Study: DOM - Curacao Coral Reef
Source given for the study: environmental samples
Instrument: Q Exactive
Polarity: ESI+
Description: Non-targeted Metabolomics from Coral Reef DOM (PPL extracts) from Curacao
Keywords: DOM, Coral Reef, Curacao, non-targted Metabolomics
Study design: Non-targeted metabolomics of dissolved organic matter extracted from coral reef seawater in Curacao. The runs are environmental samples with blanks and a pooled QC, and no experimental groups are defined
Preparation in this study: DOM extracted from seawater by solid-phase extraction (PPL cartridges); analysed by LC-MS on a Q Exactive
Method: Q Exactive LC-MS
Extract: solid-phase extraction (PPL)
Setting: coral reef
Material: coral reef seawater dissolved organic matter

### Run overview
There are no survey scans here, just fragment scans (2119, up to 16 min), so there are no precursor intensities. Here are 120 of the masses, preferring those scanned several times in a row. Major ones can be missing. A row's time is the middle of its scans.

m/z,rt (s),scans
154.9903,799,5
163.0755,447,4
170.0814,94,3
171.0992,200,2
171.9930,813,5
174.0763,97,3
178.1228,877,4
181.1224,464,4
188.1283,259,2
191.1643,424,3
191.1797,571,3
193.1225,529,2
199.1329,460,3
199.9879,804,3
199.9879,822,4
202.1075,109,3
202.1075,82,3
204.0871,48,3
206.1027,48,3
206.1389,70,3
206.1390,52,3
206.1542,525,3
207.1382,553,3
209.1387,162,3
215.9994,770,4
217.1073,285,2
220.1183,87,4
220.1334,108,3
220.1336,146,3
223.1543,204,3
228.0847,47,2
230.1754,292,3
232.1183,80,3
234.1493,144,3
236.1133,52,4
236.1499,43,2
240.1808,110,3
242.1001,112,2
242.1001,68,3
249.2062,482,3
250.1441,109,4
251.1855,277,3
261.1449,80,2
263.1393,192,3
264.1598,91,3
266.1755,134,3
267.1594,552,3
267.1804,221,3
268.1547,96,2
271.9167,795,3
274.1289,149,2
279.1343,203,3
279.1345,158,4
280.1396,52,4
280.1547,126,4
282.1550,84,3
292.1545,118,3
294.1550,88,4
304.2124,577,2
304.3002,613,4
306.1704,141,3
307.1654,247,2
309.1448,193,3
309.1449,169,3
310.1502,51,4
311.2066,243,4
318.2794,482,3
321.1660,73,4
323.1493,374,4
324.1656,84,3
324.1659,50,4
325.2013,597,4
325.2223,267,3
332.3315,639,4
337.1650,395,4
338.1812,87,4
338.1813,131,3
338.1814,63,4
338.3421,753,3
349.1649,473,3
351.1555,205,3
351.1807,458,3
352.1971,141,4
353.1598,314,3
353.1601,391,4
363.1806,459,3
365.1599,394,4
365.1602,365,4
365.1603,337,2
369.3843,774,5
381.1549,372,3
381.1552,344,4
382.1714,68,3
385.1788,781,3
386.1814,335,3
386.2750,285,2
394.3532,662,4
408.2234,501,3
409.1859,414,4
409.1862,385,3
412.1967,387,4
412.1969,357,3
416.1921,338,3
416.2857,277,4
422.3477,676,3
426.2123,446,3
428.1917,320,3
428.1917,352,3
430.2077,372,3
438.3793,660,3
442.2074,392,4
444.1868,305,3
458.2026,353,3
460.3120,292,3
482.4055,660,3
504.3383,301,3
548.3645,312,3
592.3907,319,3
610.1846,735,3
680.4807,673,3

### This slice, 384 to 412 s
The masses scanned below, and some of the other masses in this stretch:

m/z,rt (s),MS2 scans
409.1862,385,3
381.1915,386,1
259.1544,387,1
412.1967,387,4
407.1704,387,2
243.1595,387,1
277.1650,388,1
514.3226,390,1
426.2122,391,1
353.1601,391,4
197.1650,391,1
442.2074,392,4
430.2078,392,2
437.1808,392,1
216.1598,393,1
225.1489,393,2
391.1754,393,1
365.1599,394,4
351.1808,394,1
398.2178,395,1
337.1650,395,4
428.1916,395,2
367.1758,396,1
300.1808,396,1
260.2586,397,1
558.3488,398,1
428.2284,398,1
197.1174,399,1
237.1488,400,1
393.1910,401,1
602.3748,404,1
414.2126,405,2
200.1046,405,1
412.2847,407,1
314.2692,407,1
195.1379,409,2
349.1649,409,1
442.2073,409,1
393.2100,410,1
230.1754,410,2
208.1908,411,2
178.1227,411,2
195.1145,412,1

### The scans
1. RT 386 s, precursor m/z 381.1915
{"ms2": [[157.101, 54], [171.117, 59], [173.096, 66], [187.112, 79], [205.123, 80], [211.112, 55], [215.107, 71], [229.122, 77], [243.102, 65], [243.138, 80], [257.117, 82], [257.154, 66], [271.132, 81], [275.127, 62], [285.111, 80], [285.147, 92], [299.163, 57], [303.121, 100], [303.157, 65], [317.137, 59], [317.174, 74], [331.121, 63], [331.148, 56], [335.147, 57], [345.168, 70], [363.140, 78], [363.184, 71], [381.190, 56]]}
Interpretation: Ion C20H29O7+, likely [M+H]+ of C20H28O7; structure open.
Annotated peaks: 381.190: C20H29O7+ (precursor) | 317.137: C18H21O5+ | 275.127: C16H19O4+ loss of C4H10O3 | 257.154: C17H21O2+ loss of C3H8O5 | 243.138: C16H19O2+ loss of C4H10O5 | 229.122: C15H17O2+ loss of C5H12O5 | 215.107: C14H15O2+ loss of C6H14O5 | 205.123: C13H17O2+ loss of C7H12O5 | 187.112: C13H15O+ loss of C7H14O6 | 173.096: C12H13O+ | 171.117: C13H15+ | 157.101: C12H13+

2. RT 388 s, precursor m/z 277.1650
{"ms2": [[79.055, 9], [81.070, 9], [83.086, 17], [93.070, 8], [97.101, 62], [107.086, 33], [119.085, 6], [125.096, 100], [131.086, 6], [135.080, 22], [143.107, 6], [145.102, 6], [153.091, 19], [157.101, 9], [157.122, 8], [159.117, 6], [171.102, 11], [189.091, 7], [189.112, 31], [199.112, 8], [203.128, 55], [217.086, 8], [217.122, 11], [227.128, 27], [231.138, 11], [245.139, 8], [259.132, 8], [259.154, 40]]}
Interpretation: Ion C13H25O6+, likely [M+H]+ of C13H24O6; structure open.
Annotated peaks: 259.154: C13H23O5+ loss of H2O | 245.139: C12H21O5+ loss of CH4O | 227.128: C12H19O4+ | 203.128: C10H19O4+ loss of C3H6O2 | 189.112: C9H17O4+ loss of C4H8O2 | 189.091: C12H13O2+ | 171.102: C9H15O3+ loss of C4H10O3 | 159.117: C12H15+ | 157.122: C9H17O2+ loss of C4H8O4 | 157.101: C12H13+ | 145.102: C11H13+ | 143.107: C8H15O2+ loss of C5H10O4 | 135.080: C9H11O+ | 131.086: C10H11+ | 125.096: C8H13O+ loss of C5H12O5 | 119.085: C9H11+ | 107.086: C8H11+ | 97.101: C7H13+ loss of C6H12O6 | 93.070: C7H9+ | 83.086: C6H11+ loss of C7H14O6 | 81.070: C6H9+ loss of C7H16O6 | 79.055: C6H7+
Possible structures for C13H24O6 [M+H]+ (probability): 9-O-(2,3-dihydroxypropyl) 1-O-methyl nonanedioate, COC(=O)CCCCCCCC(=O)OCC(O)CO (in silico), p=7% | other, p=93%

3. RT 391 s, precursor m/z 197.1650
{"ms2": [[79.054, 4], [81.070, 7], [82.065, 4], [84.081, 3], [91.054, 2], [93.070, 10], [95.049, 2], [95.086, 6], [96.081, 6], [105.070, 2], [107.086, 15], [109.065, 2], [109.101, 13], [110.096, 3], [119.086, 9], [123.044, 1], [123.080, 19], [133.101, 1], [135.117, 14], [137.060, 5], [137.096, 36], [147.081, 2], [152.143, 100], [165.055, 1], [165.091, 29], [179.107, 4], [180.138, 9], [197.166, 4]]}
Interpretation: Ion formula C11H21N2O+; adduct and structure open.
Annotated peaks: 197.166: C11H21N2O+ (precursor) | 180.138: C11H18NO+ loss of NH3 | 152.143: C10H18N+ loss of CH3NO | 137.096: C9H13O+ loss of C2H8N2 | 135.117: C10H15+ loss of CH6N2O | 123.080: C8H11O+ loss of C3H10N2 | 119.086: C9H11+ | 109.101: C8H13+ loss of C3H8N2O | 107.086: C8H11+ loss of C3H10N2O | 96.081: C6H10N+ loss of C5H11NO | 95.086: C7H11+ loss of C4H10N2O | 93.070: C7H9+ loss of C4H12N2O | 82.065: C5H8N+ loss of C6H13NO | 81.070: C6H9+ loss of C5H12N2O | 79.054: C6H7+ loss of C5H14N2O

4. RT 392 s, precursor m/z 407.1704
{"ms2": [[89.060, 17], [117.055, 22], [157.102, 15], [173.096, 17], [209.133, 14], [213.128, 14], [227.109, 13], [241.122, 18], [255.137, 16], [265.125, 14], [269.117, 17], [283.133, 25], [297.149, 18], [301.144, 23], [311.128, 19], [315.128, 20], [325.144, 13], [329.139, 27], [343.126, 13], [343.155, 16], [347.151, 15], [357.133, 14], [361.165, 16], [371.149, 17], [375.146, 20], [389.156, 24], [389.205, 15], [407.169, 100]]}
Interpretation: Ion C21H27O8+, likely [M+H]+ of C21H26O8; structure open.
Annotated peaks: 407.169: C21H27O8+ (precursor) | 371.149: C21H23O6+ loss of 2 H2O | 361.165: C20H25O6+ loss of CH2O2 | 357.133: C20H21O6+ | 343.155: C20H23O5+ loss of CH2O2 + H2O | 329.139: C19H21O5+ loss of C2H6O3 | 325.144: C20H21O4+ | 311.128: C19H19O4+ | 301.144: C18H21O4+ loss of C3H6O4 | 297.149: C19H21O3+ loss of C2H6O5 | 283.133: C18H19O3+ loss of C3H8O5 | 269.117: C17H17O3+ loss of C4H10O5 | 255.137: C17H19O2+ loss of C4H8O6 | 241.122: C16H17O2+ loss of C5H10O6 | 213.128: C15H17O+ loss of C6H10O7 | 209.133: C16H17+ loss of C5H10O8 | 173.096: C12H13O+ | 157.102: C12H13+ | 117.055: C5H9O3+ | 89.060: C4H9O2+

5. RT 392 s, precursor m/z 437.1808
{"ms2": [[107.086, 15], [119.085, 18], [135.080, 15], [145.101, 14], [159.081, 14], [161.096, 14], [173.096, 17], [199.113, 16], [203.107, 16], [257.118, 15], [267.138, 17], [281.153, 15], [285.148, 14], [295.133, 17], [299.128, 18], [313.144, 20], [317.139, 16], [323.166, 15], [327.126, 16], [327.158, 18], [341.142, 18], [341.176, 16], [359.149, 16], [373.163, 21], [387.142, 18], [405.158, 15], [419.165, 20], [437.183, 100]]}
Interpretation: Best ion formula, uncertain: C22H29O9+.
Annotated peaks: 437.183: C22H29O9+ (precursor) | 373.163: C21H25O6+ loss of CH2O2 + H2O | 359.149: C20H23O6+ loss of C2H6O3 | 341.176: C21H25O4+ loss of CH4O5 | 317.139: C18H21O5+ loss of C4H8O4 | 313.144: C19H21O4+ loss of C3H8O5 | 299.128: C18H19O4+ loss of C4H10O5 | 295.133: C19H19O3+ | 285.148: C18H21O3+ loss of C4H8O6 | 281.153: C19H21O2+ loss of C3H8O7 | 267.138: C18H19O2+ loss of C4H10O7 | 257.118: C16H17O3+ loss of C6H12O6 | 203.107: C13H15O2+ | 199.113: C14H15O+ | 173.096: C12H13O+ | 161.096: C11H13O+ | 159.081: C11H11O+ | 145.101: C11H13+ | 135.080: C9H11O+ | 119.085: C9H11+ | 107.086: C8H11+
Possible structures for C22H28O9 [M+H]+ (probability): holocanthone, CC(=O)OC1C(=O)OC2CC3C(C)=CC(=O)C(O)C3(C)C3C4(O)OCC23C1C(C)C4O, p=29% | other, p=71%

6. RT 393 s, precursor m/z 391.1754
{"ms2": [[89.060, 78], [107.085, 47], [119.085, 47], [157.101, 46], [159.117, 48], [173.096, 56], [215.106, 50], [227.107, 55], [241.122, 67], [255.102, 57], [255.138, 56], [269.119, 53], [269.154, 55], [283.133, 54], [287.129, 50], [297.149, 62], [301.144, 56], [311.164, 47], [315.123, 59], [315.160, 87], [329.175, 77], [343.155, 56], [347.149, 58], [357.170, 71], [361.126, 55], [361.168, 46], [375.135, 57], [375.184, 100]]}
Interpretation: Ion C21H27O7+, likely [M+H]+ of C21H26O7; structure open.
Annotated peaks: 347.149: C19H23O6+ loss of C2H4O | 343.155: C20H23O5+ loss of CH4O2 | 329.175: C20H25O4+ loss of CH2O3 | 315.160: C19H23O4+ loss of C2H4O3 | 315.123: C18H19O5+ loss of C3H8O2 | 311.164: C20H23O3+ loss of CH4O4 | 301.144: C18H21O4+ loss of C3H6O3 | 297.149: C19H21O3+ loss of C2H6O4 | 287.129: C17H19O4+ loss of C4H8O3 | 283.133: C18H19O3+ loss of C3H8O4 | 269.154: C18H21O2+ loss of C3H6O5 | 255.138: C17H19O2+ loss of C4H8O5 | 255.102: C16H15O3+ loss of C5H12O4 | 241.122: C16H17O2+ loss of C5H10O5 | 227.107: C15H15O2+ loss of C6H12O5 | 215.106: C14H15O2+ loss of C7H12O5 | 173.096: C12H13O+ | 159.117: C12H15+ | 157.101: C12H13+ | 119.085: C9H11+ | 107.085: C8H11+ | 89.060: C4H9O2+

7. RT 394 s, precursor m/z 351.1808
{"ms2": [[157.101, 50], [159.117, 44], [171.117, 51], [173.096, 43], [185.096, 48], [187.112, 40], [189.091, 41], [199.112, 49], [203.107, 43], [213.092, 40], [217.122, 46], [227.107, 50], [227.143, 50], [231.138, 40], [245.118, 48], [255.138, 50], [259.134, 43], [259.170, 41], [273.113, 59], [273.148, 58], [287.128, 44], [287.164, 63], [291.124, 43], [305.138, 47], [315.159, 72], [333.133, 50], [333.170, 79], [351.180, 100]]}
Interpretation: Ion C19H27O6+, likely [M+H]+ of C19H26O6; structure open.
Annotated peaks: 351.180: C19H27O6+ (precursor) | 333.170: C19H25O5+ loss of H2O | 315.159: C19H23O4+ loss of 2 H2O | 305.138: C17H21O5+ loss of C2H6O | 291.124: C16H19O5+ loss of C3H8O | 287.164: C18H23O3+ loss of CH2O2 + H2O | 287.128: C17H19O4+ | 273.148: C17H21O3+ loss of C2H6O3 | 273.113: C16H17O4+ | 259.170: C17H23O2+ loss of C2H4O4 | 259.134: C16H19O3+ loss of C3H8O3 | 255.138: C17H19O2+ | 245.118: C15H17O3+ loss of C4H10O3 | 231.138: C15H19O2+ loss of C4H8O4 | 227.143: C16H19O+ loss of C3H8O5 | 217.122: C14H17O2+ loss of C5H10O4 | 203.107: C13H15O2+ loss of C6H12O4 | 199.112: C14H15O+ loss of C5H12O5 | 189.091: C12H13O2+ loss of C7H14O4 | 187.112: C13H15O+ loss of C6H12O5 | 185.096: C13H13O+ loss of C6H14O5 | 173.096: C12H13O+ loss of C7H14O5 | 171.117: C13H15+ loss of C6H12O6 | 159.117: C12H15+ loss of C7H12O6 | 157.101: C12H13+ loss of C7H14O6

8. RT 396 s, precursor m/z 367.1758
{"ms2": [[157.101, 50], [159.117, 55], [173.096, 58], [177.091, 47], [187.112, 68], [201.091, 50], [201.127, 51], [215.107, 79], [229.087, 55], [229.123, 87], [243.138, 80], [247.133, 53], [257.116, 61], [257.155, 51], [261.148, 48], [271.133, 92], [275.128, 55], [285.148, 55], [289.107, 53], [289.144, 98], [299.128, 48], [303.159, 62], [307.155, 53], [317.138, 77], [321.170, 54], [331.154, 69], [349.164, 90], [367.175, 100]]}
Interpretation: Ion formula C19H27O7+; adduct and structure open.
Annotated peaks: 367.175: C19H27O7+ (precursor) | 349.164: C19H25O6+ loss of H2O | 331.154: C19H23O5+ loss of 2 H2O | 321.170: C18H25O5+ loss of CH2O2 | 317.138: C18H21O5+ | 307.155: C17H23O5+ loss of C2H4O2 | 303.159: C18H23O4+ loss of CH2O2 + H2O | 299.128: C18H19O4+ | 289.144: C17H21O4+ loss of C2H6O3 | 289.107: C16H17O5+ | 285.148: C18H21O3+ | 275.128: C16H19O4+ loss of C3H8O3 | 271.133: C17H19O3+ | 261.148: C16H21O3+ loss of C3H6O4 | 257.116: C16H17O3+ | 247.133: C15H19O3+ loss of C4H8O4 | 243.138: C16H19O2+ loss of C3H8O5 | 229.123: C15H17O2+ loss of C4H10O5 | 215.107: C14H15O2+ loss of C5H12O5 | 201.127: C14H17O+ loss of C5H10O6 | 201.091: C13H13O2+ loss of C6H14O5 | 187.112: C13H15O+ loss of C6H12O6 | 177.091: C11H13O2+ loss of C8H14O5 | 173.096: C12H13O+ loss of C7H14O6 | 159.117: C12H15+ | 157.101: C12H13+

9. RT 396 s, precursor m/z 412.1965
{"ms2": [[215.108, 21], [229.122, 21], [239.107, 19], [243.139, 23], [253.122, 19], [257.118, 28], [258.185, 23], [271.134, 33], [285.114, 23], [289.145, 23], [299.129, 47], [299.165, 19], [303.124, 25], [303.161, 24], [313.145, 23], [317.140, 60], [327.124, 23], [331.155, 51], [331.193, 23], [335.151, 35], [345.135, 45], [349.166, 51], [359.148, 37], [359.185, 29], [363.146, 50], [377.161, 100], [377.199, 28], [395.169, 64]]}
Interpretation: Ion formula C20H30NO8+; adduct and structure open.

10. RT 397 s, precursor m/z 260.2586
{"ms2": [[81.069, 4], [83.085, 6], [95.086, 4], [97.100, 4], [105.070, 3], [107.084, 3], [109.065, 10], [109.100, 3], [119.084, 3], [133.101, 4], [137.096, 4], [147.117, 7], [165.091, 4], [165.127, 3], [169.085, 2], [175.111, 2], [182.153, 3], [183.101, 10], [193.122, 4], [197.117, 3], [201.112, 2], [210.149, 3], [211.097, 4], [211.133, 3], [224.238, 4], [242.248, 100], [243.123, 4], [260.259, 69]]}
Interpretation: Ion C15H34NO2+, likely [M+H]+ of C15H33NO2; structure open.
Annotated peaks: 260.259: C15H34NO2+ (precursor) | 242.248: C15H32NO+ loss of H2O | 224.238: C15H30N+ loss of 2 H2O | 95.086: C7H11+ | 83.085: C6H11+

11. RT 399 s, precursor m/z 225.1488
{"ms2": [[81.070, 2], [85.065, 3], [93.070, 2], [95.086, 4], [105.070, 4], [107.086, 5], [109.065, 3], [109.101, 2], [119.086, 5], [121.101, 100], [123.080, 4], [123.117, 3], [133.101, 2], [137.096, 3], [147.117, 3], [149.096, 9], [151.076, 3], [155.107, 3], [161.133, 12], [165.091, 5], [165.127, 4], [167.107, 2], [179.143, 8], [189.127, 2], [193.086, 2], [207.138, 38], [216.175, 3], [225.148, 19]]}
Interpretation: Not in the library, but it fragments like 2-Methyl-3-methoxy-4-phenylbutyric acid (COC(Cc1ccccc1)C(C)C(=O)O) offset by +16.0313 = +CH4. Ion C13H21O3+, neutral C13H20O3. The link is tentative.
Annotated peaks: 225.148: C13H21O3+ (precursor) | 207.138: C13H19O2+ loss of H2O | 189.127: C13H17O+ loss of 2 H2O | 179.143: C12H19O+ loss of CH2O2 | 167.107: C10H15O2+ loss of C3H6O | 165.127: C11H17O+ loss of C2H4O2 | 165.091: C10H13O2+ loss of C3H8O | 161.133: C12H17+ loss of CH2O2 + H2O | 149.096: C10H13O+ loss of C3H8O2 | 147.117: C11H15+ loss of C2H6O3 | 133.101: C10H13+ loss of C3H8O3 | 123.117: C9H15+ loss of C4H6O3 | 123.080: C8H11O+ loss of C5H10O2 | 121.101: C9H13+ loss of C4H8O3 | 119.086: C9H11+ loss of C4H10O3 | 109.101: C8H13+ loss of C5H8O3 | 107.086: C8H11+ loss of C5H10O3 | 105.070: C8H9+ loss of C5H12O3 | 95.086: C7H11+ loss of C6H10O3 | 93.070: C7H9+ loss of C6H12O3 | 85.065: C5H9O+ loss of C8H12O2 | 81.070: C6H9+ loss of C7H12O3

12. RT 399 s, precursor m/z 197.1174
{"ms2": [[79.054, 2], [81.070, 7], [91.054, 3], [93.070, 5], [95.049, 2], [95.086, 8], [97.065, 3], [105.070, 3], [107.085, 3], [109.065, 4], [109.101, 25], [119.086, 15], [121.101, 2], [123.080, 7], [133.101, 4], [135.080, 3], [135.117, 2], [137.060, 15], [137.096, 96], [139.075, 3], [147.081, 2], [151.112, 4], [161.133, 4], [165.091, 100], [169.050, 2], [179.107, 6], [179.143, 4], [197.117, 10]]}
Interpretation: Ion formula C11H17O3+; adduct and structure open.
Annotated peaks: 197.117: C11H17O3+ (precursor) | 179.107: C11H15O2+ loss of H2O | 165.091: C10H13O2+ loss of CH4O | 137.096: C9H13O+ loss of C2H4O2 | 137.060: C8H9O2+ loss of C3H8O | 133.101: C10H13+ loss of CH2O2 + H2O | 123.080: C8H11O+ loss of C3H6O2 | 119.086: C9H11+ loss of C2H6O3 | 109.101: C8H13+ loss of C3H4O3 | 95.086: C7H11+ loss of C4H6O3 | 93.070: C7H9+ loss of C4H8O3 | 81.070: C6H9+ loss of C5H8O3

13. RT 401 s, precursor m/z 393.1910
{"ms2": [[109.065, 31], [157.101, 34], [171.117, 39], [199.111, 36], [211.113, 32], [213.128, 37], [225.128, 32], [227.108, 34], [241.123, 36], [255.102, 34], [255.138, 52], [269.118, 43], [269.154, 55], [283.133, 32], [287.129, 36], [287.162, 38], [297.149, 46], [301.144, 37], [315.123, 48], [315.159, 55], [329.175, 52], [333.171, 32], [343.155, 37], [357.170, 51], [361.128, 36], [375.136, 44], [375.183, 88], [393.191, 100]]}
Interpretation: Ion C21H29O7+, likely [M+H]+ of C21H28O7; structure open.
Annotated peaks: 393.191: C21H29O7+ (precursor) | 357.170: C21H25O5+ loss of 2 H2O | 343.155: C20H23O5+ | 333.171: C19H25O5+ loss of C2H4O2 | 329.175: C20H25O4+ loss of CH2O2 + H2O | 315.159: C19H23O4+ loss of C2H6O3 | 315.123: C18H19O5+ | 301.144: C18H21O4+ loss of C3H8O3 | 297.149: C19H21O3+ | 287.129: C17H19O4+ loss of C4H10O3 | 283.133: C18H19O3+ | 269.154: C18H21O2+ loss of C3H8O5 | 255.138: C17H19O2+ loss of C4H10O5 | 241.123: C16H17O2+ loss of C5H12O5 | 227.108: C15H15O2+ loss of C6H14O5 | 225.128: C16H17O+ loss of C5H12O6 | 213.128: C15H17O+ loss of C6H12O6 | 211.113: C15H15O+ loss of C6H14O6 | 199.111: C14H15O+ loss of C7H14O6 | 171.117: C13H15+ | 157.101: C12H13+ | 109.065: C7H9O+

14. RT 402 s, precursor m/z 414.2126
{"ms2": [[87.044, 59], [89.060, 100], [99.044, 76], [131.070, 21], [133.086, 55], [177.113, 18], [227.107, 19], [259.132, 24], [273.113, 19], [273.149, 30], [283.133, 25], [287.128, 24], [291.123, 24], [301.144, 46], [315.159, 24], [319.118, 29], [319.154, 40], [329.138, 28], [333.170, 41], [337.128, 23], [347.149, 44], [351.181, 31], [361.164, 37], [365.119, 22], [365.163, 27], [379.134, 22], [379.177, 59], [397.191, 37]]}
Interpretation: Ion C20H32NO8+, likely [M+NH4]+ of C20H28O8; structure open.
Annotated peaks: 379.177: C20H27O7+ loss of H2O + NH3 | 361.164: C20H25O6+ loss of 2 H2O + NH3 | 351.181: C19H27O6+ loss of CH5NO2 | 347.149: C19H23O6+ | 337.128: C17H21O7+ | 333.170: C19H25O5+ | 329.138: C19H21O5+ | 319.154: C18H23O5+ | 319.118: C17H19O6+ | 315.159: C19H23O4+ | 301.144: C18H21O4+ | 287.128: C17H19O4+ | 283.133: C18H19O3+ | 273.149: C17H21O3+ | 227.107: C15H15O2+ | 177.113: C8H17O4+ | 133.086: C6H13O3+ | 131.070: C6H11O3+ | 99.044: C5H7O2+ | 89.060: C4H9O2+ | 87.044: C4H7O2+

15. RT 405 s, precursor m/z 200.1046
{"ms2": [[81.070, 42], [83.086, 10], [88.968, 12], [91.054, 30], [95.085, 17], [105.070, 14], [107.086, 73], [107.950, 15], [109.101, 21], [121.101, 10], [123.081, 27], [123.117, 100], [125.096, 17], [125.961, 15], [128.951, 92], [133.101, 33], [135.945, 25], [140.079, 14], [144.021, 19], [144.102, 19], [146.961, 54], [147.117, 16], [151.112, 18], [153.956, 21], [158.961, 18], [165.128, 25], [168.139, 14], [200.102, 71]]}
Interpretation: Ion C11H15NNaO+, likely [M+Na]+ of C11H15NO; structure open. This ion alone may not settle the call.
Annotated peaks: 151.112: C10H15O+ loss of CNNa | 147.117: C11H15+ loss of NNaO | 133.101: C10H13+ loss of CH2NNaO | 125.096: C8H13O+ loss of C3H2NNa | 123.117: C9H15+ loss of C2NNaO | 123.081: C8H11O+ loss of C3H4NNa | 121.101: C9H13+ loss of C2H2NNaO | 109.101: C8H13+ loss of C3H2NNaO | 107.086: C8H11+ loss of C3H4NNaO | 105.070: C8H9+ loss of C3H6NNaO | 95.085: C7H11+ loss of C4H4NNaO | 91.054: C7H7+ loss of C4H8NNaO | 83.086: C6H11+ loss of C5H4NNaO | 81.070: C6H9+ loss of C5H6NNaO

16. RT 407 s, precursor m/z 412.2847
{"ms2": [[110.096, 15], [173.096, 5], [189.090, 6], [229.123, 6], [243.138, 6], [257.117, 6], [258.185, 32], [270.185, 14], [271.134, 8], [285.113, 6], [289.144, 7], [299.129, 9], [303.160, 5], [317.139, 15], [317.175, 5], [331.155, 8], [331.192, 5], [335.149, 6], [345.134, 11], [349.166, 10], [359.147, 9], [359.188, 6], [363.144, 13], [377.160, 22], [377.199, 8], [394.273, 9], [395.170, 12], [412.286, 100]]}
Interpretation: Best ion formula, uncertain: C26H38NO3+.

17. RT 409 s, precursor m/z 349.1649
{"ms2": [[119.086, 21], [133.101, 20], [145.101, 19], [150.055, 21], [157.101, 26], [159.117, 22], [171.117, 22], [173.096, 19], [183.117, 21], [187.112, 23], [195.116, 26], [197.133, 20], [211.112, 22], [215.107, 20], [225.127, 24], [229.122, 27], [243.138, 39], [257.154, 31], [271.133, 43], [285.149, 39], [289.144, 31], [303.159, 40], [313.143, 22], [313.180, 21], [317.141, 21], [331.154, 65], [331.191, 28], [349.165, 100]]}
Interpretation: Ion formula C19H25O6+; adduct and structure open.
Annotated peaks: 349.165: C19H25O6+ (precursor) | 331.154: C19H23O5+ loss of H2O | 313.143: C19H21O4+ loss of 2 H2O | 303.159: C18H23O4+ loss of CH2O2 | 289.144: C17H21O4+ loss of C2H4O2 | 285.149: C18H21O3+ loss of CH2O2 + H2O | 271.133: C17H19O3+ loss of C2H6O3 | 257.154: C17H21O2+ loss of C2H4O4 | 243.138: C16H19O2+ loss of C3H6O4 | 229.122: C15H17O2+ loss of C4H8O4 | 225.127: C16H17O+ loss of C3H8O5 | 215.107: C14H15O2+ loss of C5H10O4 | 211.112: C15H15O+ loss of C4H10O5 | 197.133: C15H17+ loss of C4H8O6 | 187.112: C13H15O+ loss of C6H10O5 | 183.117: C14H15+ loss of C5H10O6 | 173.096: C12H13O+ loss of C7H12O5 | 171.117: C13H15+ loss of C6H10O6 | 159.117: C12H15+ loss of C7H10O6 | 157.101: C12H13+ loss of C7H12O6 | 145.101: C11H13+ | 133.101: C10H13+ | 119.086: C9H11+

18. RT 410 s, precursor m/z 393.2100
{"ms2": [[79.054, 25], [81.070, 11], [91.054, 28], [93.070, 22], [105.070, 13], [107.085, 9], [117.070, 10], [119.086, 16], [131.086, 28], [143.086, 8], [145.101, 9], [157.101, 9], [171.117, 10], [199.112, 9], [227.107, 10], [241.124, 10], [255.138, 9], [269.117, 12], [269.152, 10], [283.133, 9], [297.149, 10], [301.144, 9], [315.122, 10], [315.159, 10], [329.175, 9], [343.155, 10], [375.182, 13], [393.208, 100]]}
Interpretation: By mass alone: 171.117 C13H15+, 157.101 C12H13+, 145.101 C11H13+, 143.086 C11H11+, 131.086 C10H11+, 119.086 C9H11+, 117.070 C9H9+, 107.085 C8H11+, 105.070 C8H9+, 93.070 C7H9+, 91.054 C7H7+, 81.070 C6H9+, 79.054 C6H7+. Often a marker: 91.054 (benzyl or tropylium); isomers are possible. Tentative formulas, best first: C22H33O4S+ 0.13.

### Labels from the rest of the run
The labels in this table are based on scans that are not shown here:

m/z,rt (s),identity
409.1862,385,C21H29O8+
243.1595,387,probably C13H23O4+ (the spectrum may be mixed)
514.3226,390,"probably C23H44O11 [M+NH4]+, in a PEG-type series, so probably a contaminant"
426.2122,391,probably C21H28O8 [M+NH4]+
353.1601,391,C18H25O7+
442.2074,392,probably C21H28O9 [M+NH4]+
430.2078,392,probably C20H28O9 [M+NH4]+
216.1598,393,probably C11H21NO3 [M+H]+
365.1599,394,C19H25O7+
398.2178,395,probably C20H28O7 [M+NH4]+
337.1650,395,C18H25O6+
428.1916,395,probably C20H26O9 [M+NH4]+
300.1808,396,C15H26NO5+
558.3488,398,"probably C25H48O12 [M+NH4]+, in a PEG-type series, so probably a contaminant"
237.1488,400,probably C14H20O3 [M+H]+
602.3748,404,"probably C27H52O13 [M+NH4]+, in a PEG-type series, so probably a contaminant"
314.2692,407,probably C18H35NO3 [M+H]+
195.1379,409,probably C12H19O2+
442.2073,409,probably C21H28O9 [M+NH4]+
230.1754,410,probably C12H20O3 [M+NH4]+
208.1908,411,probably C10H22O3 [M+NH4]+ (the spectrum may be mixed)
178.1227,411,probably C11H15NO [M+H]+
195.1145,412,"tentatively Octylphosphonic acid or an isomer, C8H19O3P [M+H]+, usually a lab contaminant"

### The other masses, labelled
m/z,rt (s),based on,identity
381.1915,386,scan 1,probably C20H28O7 [M+H]+
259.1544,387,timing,probably [M+H-H2O]+ of the molecule that gives 277.1650 (C13H24O6)
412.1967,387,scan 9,probably C20H30NO8+
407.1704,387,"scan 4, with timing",probably [M+H-H2O]+ of the molecule that gives 442.2074 (C21H28O9)
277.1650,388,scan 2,probably C13H24O6 [M+H]+
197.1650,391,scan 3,C11H21N2O+
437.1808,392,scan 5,tentatively C22H29O9+
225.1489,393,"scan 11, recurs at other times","C13H21O3+ (perhaps background, or a peak's tail)"
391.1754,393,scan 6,probably C21H26O7 [M+H]+
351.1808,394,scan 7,probably C19H26O6 [M+H]+
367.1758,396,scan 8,C19H27O7+
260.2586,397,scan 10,probably C15H33NO2 [M+H]+
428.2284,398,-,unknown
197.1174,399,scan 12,C11H17O3+
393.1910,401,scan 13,probably C21H28O7 [M+H]+
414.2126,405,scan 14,probably C20H28O8 [M+NH4]+
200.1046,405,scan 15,probably C11H15NO [M+Na]+
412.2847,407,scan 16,tentatively C26H38NO3+
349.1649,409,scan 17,C19H25O6+
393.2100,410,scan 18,unknown

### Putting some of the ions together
- At 388 s, 2 masses probably come from one molecule, C13H24O6: 277.1650 [M+H]+ and 259.1544 [M+H-H2O]+.
- At 392 s, 2 masses probably come from one molecule, C21H28O9: 442.2074 [M+NH4]+ and 407.1704 [M+H-H2O]+.